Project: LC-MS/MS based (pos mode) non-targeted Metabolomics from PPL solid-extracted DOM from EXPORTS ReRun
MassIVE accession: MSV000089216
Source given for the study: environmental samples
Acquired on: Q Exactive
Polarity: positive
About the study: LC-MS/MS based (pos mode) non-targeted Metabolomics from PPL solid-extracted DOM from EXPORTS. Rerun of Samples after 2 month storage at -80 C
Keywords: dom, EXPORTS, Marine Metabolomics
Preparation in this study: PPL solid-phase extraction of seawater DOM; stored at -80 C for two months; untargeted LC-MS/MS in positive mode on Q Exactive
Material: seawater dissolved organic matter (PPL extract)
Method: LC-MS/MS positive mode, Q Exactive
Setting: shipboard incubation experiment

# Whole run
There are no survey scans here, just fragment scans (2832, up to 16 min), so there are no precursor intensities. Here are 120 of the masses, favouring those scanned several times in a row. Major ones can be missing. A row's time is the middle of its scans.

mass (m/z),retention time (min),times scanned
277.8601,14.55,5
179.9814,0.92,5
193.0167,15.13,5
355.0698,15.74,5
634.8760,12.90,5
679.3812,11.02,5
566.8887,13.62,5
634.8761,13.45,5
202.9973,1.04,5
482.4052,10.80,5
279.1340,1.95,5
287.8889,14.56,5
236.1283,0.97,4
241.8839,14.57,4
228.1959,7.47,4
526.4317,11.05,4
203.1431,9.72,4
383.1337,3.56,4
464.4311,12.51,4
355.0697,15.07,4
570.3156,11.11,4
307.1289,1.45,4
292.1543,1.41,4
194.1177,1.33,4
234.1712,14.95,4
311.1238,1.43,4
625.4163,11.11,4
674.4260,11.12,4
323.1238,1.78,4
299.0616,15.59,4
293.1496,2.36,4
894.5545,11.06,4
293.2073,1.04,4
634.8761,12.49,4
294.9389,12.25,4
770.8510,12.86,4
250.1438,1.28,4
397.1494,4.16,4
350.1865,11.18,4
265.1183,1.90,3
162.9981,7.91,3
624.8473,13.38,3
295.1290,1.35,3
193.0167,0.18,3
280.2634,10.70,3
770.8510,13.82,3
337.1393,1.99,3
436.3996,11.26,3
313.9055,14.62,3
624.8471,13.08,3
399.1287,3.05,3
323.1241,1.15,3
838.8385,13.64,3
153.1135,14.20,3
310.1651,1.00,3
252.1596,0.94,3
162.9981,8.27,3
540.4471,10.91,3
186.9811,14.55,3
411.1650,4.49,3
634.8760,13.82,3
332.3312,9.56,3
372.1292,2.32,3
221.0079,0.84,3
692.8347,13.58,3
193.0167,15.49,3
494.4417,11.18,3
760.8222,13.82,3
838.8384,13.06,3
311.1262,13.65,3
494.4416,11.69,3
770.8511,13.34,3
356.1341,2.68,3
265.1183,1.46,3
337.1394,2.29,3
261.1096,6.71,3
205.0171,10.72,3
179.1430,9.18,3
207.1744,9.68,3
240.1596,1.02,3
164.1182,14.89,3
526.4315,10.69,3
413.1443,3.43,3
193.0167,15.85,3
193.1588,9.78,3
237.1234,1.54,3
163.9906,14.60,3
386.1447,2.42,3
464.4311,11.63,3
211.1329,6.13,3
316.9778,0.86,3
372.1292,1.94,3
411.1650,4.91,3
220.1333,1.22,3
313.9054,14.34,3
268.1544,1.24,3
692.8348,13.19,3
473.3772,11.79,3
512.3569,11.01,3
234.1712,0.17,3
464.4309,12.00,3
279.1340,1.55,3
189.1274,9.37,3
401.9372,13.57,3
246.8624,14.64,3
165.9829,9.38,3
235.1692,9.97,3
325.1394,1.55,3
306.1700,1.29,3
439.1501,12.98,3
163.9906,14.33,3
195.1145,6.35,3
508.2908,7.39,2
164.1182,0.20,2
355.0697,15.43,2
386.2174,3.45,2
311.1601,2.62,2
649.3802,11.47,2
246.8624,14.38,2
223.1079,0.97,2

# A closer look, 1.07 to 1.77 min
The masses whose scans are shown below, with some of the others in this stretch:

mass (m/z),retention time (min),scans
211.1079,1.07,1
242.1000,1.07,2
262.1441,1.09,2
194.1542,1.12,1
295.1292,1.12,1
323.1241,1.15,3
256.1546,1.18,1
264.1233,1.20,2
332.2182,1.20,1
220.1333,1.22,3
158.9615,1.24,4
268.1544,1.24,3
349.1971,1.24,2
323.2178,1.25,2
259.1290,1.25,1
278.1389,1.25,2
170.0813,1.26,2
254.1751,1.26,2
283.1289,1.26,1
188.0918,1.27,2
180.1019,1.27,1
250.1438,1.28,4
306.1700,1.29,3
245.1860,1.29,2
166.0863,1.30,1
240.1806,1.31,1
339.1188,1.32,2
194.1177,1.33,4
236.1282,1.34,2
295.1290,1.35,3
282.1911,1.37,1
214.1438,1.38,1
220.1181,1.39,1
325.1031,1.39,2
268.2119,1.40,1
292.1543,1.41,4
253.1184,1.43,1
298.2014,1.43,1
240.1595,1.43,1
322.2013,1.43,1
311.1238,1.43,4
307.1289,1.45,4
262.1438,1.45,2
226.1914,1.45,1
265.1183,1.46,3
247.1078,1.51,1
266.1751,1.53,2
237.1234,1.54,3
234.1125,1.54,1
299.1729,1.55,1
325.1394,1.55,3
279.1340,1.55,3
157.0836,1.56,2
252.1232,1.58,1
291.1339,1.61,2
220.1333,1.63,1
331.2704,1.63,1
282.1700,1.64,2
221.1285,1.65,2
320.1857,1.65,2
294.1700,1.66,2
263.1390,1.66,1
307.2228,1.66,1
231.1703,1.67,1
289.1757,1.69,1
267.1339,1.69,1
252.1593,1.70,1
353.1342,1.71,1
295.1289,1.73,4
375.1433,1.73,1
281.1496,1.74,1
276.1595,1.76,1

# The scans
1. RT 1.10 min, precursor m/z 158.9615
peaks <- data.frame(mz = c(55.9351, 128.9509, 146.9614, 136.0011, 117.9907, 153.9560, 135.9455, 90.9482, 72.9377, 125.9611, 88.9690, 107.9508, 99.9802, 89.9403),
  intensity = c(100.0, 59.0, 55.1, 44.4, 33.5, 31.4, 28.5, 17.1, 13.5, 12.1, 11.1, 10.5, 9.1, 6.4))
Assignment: Likely salt cluster ion. Confidence 0.80.

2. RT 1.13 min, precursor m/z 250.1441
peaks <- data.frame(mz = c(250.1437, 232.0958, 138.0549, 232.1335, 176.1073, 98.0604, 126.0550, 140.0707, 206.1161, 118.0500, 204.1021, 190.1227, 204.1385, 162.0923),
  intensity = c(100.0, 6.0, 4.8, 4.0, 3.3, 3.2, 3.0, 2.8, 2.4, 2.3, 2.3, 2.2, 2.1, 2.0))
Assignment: Composition C14H20NO3+; not identified further. Confidence 0.95.
Peak formulas, by exact mass:
  98.0604 = C5H8NO+ (loss of C9H12O2)
  118.0500 = C4H8NO3+ (loss of C10H12)
  126.0550 = C6H8NO2+ (loss of C8H12O)
  138.0549 = C7H8NO2+ (loss of C7H12O)
  140.0707 = C7H10NO2+ (loss of C7H10O)
  162.0923 = C10H12NO+ (loss of C4H8O2)
  176.1073 = C11H14NO+ (loss of C3H6O2)
  190.1227 = C12H16NO+ (loss of C2H4O2)
  204.1021 = C12H14NO2+ (loss of C2H6O)
  204.1385 = C13H18NO+ (loss of CH2O2)
  232.1335 = C14H18NO2+ (loss of H2O)
  250.1437 = precursor

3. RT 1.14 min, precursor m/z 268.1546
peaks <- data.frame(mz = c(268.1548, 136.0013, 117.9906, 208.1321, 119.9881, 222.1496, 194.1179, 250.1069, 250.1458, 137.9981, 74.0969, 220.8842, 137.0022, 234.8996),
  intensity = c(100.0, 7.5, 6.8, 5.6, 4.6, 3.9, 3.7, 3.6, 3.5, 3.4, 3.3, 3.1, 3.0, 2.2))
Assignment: Composition C14H22NO4+; not identified further. A better scan would help confirm this.

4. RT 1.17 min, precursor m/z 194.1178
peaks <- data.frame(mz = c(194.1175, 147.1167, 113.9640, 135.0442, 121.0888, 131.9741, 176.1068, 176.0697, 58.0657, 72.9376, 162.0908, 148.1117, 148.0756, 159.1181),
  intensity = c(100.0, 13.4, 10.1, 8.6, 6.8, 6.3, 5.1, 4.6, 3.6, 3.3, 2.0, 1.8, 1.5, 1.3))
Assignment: Composition C11H16NO2+; not identified further.

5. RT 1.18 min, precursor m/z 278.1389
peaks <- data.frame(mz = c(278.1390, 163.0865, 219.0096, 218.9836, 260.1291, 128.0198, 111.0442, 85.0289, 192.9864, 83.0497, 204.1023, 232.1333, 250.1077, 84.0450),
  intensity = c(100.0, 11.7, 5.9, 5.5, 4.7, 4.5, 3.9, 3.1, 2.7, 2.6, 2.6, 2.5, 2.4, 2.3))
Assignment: Tentative composition C15H20NO4+. A better scan would help confirm this.

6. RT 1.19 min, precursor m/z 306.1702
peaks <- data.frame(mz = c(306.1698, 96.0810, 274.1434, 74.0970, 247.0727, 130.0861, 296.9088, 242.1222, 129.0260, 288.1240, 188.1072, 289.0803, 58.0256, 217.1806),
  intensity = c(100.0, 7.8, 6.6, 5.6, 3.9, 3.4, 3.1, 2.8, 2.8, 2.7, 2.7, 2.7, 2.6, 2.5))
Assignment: Composition C17H24NO4+; not identified further. A better scan would help confirm this. Confidence 0.93.
Peak formulas, by exact mass:
  74.0970 = C4H12N+
  96.0810 = C6H10N+
  130.0861 = C6H12NO2+ (loss of C11H12O2)
  188.1072 = C12H14NO+ (loss of C5H10O3)
  274.1434 = C16H20NO3+ (loss of CH4O)
  306.1698 = precursor

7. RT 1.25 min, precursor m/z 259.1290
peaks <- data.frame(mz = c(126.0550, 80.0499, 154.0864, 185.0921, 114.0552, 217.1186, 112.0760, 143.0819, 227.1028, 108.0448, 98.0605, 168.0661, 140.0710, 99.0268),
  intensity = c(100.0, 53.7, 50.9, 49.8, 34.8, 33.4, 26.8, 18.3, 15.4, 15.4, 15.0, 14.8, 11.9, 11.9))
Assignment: Ion C11H19N2O5+, likely [M+H]+ of C11H18N2O5; structure open. Confidence 0.88. Likely class: Carboxylic acids and derivatives.
Peak formulas, by exact mass:
  80.0499 = C5H6N+ (loss of C6H13NO5)
  98.0605 = C5H8NO+ (loss of C6H11NO4)
  108.0448 = C6H6NO+ (loss of C5H13NO4)
  112.0760 = C6H10NO+ (loss of C5H9NO4)
  114.0552 = C5H8NO2+ (loss of C6H11NO3)
  126.0550 = C6H8NO2+ (loss of C5H11NO3)
  140.0710 = C7H10NO2+ (loss of C4H9NO3)
  143.0819 = C6H11N2O2+ (loss of C5H8O3)
  154.0864 = C8H12NO2+ (loss of C3H7NO3)
  168.0661 = C8H10NO3+ (loss of C3H9NO2)
  185.0921 = C8H13N2O3+ (loss of C3H6O2)
  217.1186 = C9H17N2O4+ (loss of C2H2O)
  227.1028 = C10H15N2O4+ (loss of CH4O)

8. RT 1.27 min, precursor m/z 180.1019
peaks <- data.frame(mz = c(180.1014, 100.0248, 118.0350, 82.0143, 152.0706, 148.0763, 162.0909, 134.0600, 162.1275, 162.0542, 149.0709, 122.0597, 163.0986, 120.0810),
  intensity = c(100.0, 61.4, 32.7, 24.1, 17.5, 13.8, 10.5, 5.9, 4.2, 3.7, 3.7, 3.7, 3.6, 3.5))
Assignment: Composition C10H14NO2+; not identified further.

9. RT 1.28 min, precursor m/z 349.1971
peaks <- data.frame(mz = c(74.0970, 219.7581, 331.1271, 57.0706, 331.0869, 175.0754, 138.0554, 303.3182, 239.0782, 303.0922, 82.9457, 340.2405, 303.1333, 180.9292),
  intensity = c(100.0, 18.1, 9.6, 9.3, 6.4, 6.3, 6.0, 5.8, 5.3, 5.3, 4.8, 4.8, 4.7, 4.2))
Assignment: Formula candidates: C15H29N2O7+ 0.11. Fragments with one fitting formula: 138.0554 C7H8NO2+, 74.0970 C4H12N+.

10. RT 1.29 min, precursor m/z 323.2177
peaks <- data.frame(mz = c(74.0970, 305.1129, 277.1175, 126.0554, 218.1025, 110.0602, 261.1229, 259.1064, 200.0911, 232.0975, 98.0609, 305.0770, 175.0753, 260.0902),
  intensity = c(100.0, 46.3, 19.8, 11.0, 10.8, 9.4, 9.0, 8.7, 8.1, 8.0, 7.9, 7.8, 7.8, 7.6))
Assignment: Fragments with one fitting formula: 110.0602 C6H8NO+, 74.0970 C4H12N+.

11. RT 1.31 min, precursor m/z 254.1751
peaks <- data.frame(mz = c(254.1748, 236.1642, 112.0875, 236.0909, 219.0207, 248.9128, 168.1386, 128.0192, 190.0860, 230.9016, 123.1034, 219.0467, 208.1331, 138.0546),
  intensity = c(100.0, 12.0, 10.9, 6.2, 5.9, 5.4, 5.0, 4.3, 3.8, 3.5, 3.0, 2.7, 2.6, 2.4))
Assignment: Tentative composition C14H24NO3+.

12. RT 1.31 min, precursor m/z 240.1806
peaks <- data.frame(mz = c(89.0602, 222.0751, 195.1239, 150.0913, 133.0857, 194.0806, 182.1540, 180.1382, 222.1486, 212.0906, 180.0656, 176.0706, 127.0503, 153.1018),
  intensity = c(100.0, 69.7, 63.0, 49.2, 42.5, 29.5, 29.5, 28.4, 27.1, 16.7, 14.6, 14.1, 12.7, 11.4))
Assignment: Tentative composition C10H26NO5+.

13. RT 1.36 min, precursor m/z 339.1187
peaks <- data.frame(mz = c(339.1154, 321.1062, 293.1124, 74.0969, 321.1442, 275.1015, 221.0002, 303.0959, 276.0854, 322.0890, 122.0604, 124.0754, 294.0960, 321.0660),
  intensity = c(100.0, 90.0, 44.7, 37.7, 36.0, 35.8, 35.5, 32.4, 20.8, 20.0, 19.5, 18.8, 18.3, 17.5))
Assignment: Composition C15H19N2O7+; not identified further. A better scan would help confirm this.

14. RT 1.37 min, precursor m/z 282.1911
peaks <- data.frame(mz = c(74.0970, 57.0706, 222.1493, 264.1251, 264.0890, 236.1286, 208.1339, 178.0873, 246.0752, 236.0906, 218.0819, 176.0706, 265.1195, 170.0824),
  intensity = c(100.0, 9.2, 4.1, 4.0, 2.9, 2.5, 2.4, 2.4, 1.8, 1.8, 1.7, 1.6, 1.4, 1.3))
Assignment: Tentative composition C12H28NO6+. This spectrum alone may not be enough to confirm it. Confidence 0.66.
Peak formulas, by exact mass:
  57.0706 = C4H9+

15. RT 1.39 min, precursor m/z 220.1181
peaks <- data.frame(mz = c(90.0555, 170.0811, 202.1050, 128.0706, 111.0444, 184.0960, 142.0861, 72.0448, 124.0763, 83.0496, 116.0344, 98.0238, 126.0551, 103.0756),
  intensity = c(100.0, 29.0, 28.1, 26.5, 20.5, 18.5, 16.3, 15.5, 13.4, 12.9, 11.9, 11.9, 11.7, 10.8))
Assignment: Likely pantothenic acid, CC(C)(CO)C(O)C(=O)NCCC(=O)O (C9H17NO5, [M+H]+). Confidence 0.78.
Ranked candidates for C9H17NO5 [M+H]+:
  pantothenic acid, CC(C)(CO)C(O)C(=O)NCCC(=O)O 78%
  none of these 22%
Peak formulas, by exact mass:
  72.0448 = C3H6NO+ (loss of C6H12O4)
  83.0496 = C5H7O+ (loss of C4H11NO4)
  90.0555 = C3H8NO2+ (loss of C6H10O3)
  98.0238 = C4H4NO2+
  103.0756 = C5H11O2+ (loss of C4H7NO3)
  111.0444 = C6H7O2+
  116.0344 = C4H6NO3+ (loss of C5H12O2)
  124.0763 = C7H10NO+
  126.0551 = C6H8NO2+
  128.0706 = C6H10NO2+ (loss of C3H8O3)
  142.0861 = C7H12NO2+ (loss of C2H6O3)
  170.0811 = C8H12NO3+

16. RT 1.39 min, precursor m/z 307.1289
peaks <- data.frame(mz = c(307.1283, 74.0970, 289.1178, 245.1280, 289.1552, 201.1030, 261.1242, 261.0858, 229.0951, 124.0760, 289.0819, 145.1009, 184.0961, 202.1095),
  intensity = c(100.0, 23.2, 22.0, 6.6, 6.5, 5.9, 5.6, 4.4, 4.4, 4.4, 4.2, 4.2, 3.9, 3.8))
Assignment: Ion C15H19N2O5+, likely [M+H]+ of C15H18N2O5; structure open. Confidence 0.73.
Peak formulas, by exact mass:
  74.0970 = C4H12N+
  124.0760 = C7H10NO+ (loss of C8H9NO4)
  145.1009 = C11H13+ (loss of C4H6N2O5)
  201.1030 = C12H13N2O+ (loss of C3H6O4)
  229.0951 = C10H15NO5+•
  245.1280 = C14H17N2O2+ (loss of CH2O3)
  261.1242 = C14H17N2O3+ (loss of CH2O2)
  307.1283 = precursor

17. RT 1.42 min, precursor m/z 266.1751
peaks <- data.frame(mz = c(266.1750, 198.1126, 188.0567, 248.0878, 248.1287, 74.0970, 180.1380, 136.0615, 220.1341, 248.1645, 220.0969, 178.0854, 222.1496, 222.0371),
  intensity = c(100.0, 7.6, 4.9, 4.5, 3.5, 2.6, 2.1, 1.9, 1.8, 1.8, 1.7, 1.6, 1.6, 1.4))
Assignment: Tentative composition C15H24NO3+.

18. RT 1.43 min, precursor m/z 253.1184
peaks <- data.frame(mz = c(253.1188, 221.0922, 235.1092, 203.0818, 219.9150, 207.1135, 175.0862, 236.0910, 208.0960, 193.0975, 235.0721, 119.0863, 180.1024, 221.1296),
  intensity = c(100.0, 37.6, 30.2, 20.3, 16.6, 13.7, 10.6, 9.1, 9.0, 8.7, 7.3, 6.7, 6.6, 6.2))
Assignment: Ion C12H17N2O4+, likely [M+H]+ of C12H16N2O4; structure open. Confidence 0.77.
Peak formulas, by exact mass:
  119.0863 = C9H11+ (loss of C3H6N2O4)
  175.0862 = C10H11N2O+ (loss of C2H6O3)
  180.1024 = C10H14NO2+ (loss of C2H3NO2)
  193.0975 = C10H13N2O2+ (loss of C2H4O2)
  203.0818 = C11H11N2O2+
  207.1135 = C11H15N2O2+ (loss of CH2O2)
  221.0922 = C11H13N2O3+ (loss of CH4O)
  253.1188 = precursor

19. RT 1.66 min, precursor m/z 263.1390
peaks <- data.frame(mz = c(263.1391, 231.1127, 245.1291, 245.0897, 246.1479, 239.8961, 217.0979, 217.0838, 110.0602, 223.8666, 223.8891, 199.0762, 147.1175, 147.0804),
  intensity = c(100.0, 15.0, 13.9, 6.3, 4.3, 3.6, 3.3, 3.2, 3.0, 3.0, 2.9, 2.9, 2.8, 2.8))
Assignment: Ion C14H19N2O3+, likely [M+H]+ of C14H18N2O3; structure open. Confidence 0.78.
Peak formulas, by exact mass:
  110.0602 = C6H8NO+ (loss of C8H11NO2)
  147.0804 = C10H11O+ (loss of C4H8N2O2)
  147.1175 = C11H15+ (loss of C3H4N2O3)
  199.0762 = C13H11O2+
  217.0979 = C12H13N2O2+ (loss of C2H6O)
  231.1127 = C13H15N2O2+ (loss of CH4O)
  245.1291 = C14H17N2O2+ (loss of H2O)
  263.1391 = precursor

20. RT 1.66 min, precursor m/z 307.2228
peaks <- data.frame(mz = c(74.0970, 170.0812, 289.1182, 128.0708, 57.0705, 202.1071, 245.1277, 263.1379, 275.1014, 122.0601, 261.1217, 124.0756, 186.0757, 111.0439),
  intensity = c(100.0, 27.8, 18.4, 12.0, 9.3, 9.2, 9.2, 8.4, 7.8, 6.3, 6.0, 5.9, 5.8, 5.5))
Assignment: Fragments with one fitting formula: 74.0970 C4H12N+.

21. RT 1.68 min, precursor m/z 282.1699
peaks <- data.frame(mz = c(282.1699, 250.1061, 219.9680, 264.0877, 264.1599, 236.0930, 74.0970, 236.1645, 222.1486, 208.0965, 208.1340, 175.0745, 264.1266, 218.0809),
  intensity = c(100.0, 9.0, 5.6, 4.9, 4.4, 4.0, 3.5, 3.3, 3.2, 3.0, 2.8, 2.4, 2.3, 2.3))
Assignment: Ion C15H24NO4+, likely [M+H]+ of C15H23NO4; structure open.

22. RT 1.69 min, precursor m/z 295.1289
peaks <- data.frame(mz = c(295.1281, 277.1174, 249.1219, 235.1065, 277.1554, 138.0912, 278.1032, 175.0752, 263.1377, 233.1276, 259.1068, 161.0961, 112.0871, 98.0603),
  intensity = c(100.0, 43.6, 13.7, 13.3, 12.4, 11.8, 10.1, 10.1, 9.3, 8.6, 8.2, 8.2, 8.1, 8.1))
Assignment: Ion C14H19N2O5+, likely [M+H]+ of C14H18N2O5; structure open. Confidence 0.80.
Peak formulas, by exact mass:
  98.0603 = C5H8NO+ (loss of C9H11NO4)
  138.0912 = C8H12NO+ (loss of C6H7NO4)
  161.0961 = C11H13O+ (loss of C3H6N2O4)
  175.0752 = C11H11O2+ (loss of C3H8N2O3)
  278.1032 = C14H16NO5+ (loss of NH3)
  295.1281 = precursor

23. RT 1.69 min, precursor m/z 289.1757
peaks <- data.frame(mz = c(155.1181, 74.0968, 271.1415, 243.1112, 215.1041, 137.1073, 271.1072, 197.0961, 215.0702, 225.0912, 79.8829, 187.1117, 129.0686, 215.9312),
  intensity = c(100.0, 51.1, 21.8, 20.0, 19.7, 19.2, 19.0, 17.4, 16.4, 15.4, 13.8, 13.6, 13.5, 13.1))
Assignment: Tentative composition C13H25N2O5+. Another ion of the same compound would help confirm this. Confidence 0.54.
Peak formulas, by exact mass:
  74.0968 = C4H12N+
  137.1073 = C8H13N2+ (loss of C5H12O5)
  155.1181 = C8H15N2O+ (loss of C5H10O4)
  243.1112 = C11H17NO5+•
  271.1415 = C13H21NO5+•

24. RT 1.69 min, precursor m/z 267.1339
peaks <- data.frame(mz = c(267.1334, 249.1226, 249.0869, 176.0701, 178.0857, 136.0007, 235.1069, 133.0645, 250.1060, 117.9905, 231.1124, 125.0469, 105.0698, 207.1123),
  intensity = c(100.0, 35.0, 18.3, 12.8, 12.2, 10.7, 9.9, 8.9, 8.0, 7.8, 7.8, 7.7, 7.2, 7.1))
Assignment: Composition C13H19N2O4+; not identified further. A better scan would help confirm this. Confidence 0.96.
Peak formulas, by exact mass:
  105.0698 = C8H9+ (loss of C5H10N2O4)
  125.0469 = C6H7NO2+•
  133.0645 = C9H9O+ (loss of C4H10N2O3)
  176.0701 = C10H10NO2+ (loss of C3H9NO2)
  178.0857 = C10H12NO2+ (loss of C3H7NO2)
  207.1123 = C11H15N2O2+ (loss of C2H4O2)
  231.1124 = C13H15N2O2+ (loss of 2 H2O)
  267.1334 = precursor

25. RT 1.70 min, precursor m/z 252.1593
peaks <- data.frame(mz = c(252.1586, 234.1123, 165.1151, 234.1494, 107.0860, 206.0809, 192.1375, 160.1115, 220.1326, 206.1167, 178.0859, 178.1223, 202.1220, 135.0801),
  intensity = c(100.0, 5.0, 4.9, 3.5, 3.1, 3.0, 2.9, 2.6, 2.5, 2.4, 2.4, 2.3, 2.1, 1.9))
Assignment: Composition C14H22NO3+; not identified further. Confidence 0.99.
Peak formulas, by exact mass:
  107.0860 = C8H11+ (loss of C6H11NO3)
  135.0801 = C9H11O+ (loss of C5H11NO2)
  160.1115 = C11H14N+ (loss of C3H8O3)
  165.1151 = C10H15NO+•
  178.0859 = C10H12NO2+ (loss of C4H10O)
  178.1223 = C11H16NO+ (loss of C3H6O2)
  234.1494 = C14H20NO2+ (loss of H2O)
  252.1586 = precursor

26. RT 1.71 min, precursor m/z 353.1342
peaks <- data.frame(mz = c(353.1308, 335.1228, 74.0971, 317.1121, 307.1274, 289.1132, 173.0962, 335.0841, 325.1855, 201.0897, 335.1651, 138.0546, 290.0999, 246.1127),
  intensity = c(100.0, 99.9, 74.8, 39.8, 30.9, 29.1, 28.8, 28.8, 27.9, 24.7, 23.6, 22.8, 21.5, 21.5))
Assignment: Unknown.

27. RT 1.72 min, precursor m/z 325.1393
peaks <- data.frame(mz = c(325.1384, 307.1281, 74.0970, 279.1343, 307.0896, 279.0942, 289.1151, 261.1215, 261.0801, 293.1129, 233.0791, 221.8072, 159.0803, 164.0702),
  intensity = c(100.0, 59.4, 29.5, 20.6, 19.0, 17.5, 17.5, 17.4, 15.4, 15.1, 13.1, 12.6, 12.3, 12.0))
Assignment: Tentative composition C15H21N2O6+. Confidence 0.89.
Peak formulas, by exact mass:
  74.0970 = C4H12N+
  159.0803 = C11H11O+ (loss of C4H10N2O5)
  164.0702 = C9H10NO2+ (loss of C6H11NO4)
  279.1343 = C14H19N2O4+ (loss of CH2O2)
  293.1129 = C14H17N2O5+ (loss of CH4O)
  325.1384 = precursor

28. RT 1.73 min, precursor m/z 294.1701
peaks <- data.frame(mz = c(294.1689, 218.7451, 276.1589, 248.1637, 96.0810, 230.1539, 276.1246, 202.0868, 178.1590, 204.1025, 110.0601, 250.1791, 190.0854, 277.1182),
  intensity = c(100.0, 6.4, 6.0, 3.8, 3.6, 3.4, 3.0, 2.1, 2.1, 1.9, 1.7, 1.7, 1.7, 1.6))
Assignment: Composition C16H24NO4+; not identified further.

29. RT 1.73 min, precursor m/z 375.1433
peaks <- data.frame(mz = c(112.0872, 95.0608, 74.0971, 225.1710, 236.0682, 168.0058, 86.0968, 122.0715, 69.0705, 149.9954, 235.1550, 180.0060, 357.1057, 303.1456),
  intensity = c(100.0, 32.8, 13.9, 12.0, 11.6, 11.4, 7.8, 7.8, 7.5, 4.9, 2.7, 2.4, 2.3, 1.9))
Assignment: Fragments with one fitting formula: 122.0715 C6H8N3+, 112.0872 C5H10N3+, 95.0608 C5H7N2+, 86.0968 C5H12N+, 74.0971 C4H12N+.

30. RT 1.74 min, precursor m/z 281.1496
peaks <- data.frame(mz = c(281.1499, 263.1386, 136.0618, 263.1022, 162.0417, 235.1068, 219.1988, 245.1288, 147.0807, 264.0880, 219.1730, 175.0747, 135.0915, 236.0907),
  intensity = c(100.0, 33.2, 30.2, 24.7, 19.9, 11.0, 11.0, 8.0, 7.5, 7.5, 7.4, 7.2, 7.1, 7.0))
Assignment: Tentative composition C14H21N2O4+.

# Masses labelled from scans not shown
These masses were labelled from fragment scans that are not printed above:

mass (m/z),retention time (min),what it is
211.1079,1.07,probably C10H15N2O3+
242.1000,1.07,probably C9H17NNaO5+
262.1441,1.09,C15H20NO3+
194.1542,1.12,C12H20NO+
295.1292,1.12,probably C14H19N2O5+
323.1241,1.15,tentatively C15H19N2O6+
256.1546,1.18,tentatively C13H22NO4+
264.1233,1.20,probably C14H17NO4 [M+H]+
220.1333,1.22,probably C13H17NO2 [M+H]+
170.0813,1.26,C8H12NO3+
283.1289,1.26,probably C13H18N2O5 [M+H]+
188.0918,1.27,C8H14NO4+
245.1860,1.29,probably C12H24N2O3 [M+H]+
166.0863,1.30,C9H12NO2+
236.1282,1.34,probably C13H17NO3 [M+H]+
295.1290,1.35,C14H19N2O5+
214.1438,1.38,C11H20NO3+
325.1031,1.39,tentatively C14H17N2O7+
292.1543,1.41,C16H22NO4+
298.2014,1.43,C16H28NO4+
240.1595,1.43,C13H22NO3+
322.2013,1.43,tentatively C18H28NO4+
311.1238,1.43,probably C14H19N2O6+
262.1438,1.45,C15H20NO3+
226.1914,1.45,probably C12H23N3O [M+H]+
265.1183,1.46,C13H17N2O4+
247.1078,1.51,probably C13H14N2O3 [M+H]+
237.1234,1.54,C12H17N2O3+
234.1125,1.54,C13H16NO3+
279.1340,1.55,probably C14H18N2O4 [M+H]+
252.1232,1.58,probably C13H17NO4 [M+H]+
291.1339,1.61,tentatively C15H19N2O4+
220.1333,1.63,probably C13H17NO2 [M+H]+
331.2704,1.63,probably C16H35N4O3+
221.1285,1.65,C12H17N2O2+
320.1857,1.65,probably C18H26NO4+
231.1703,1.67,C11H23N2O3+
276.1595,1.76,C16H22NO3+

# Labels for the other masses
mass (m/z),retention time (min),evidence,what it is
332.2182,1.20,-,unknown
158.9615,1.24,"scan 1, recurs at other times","probably a salt cluster ion (perhaps background, or a peak's tail)"
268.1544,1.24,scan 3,probably C14H22NO4+
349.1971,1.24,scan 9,unknown
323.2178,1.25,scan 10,unknown
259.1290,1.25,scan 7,probably C11H18N2O5 [M+H]+
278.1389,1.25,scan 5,tentatively C15H20NO4+
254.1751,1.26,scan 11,tentatively C14H24NO3+
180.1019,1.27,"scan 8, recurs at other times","probably C10H14NO2+ (perhaps background, or a peak's tail)"
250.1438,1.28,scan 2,C14H20NO3+
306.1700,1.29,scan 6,probably C17H24NO4+
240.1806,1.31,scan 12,"tentatively C10H26NO5+, in a PEG-type series, so probably a contaminant"
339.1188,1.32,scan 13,probably C15H19N2O7+
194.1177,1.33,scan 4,probably C11H16NO2+
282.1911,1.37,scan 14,tentatively C12H28NO6+
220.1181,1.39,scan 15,"likely pantothenic acid, C9H17NO5 [M+H]+"
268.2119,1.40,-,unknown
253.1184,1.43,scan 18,probably C12H16N2O4 [M+H]+
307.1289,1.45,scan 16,probably C15H18N2O5 [M+H]+
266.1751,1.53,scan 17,tentatively C15H24NO3+
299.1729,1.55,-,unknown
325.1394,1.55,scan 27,tentatively C15H21N2O6+
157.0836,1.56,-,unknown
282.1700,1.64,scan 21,probably C15H23NO4 [M+H]+
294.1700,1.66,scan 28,probably C16H24NO4+
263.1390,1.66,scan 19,probably C14H18N2O3 [M+H]+
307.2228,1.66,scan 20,unknown
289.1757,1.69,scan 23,tentatively C13H25N2O5+
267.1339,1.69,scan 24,probably C13H19N2O4+
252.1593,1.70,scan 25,C14H22NO3+
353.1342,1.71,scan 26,unknown
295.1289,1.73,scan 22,probably C14H18N2O5 [M+H]+
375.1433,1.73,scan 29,unknown
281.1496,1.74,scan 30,tentatively C14H21N2O4+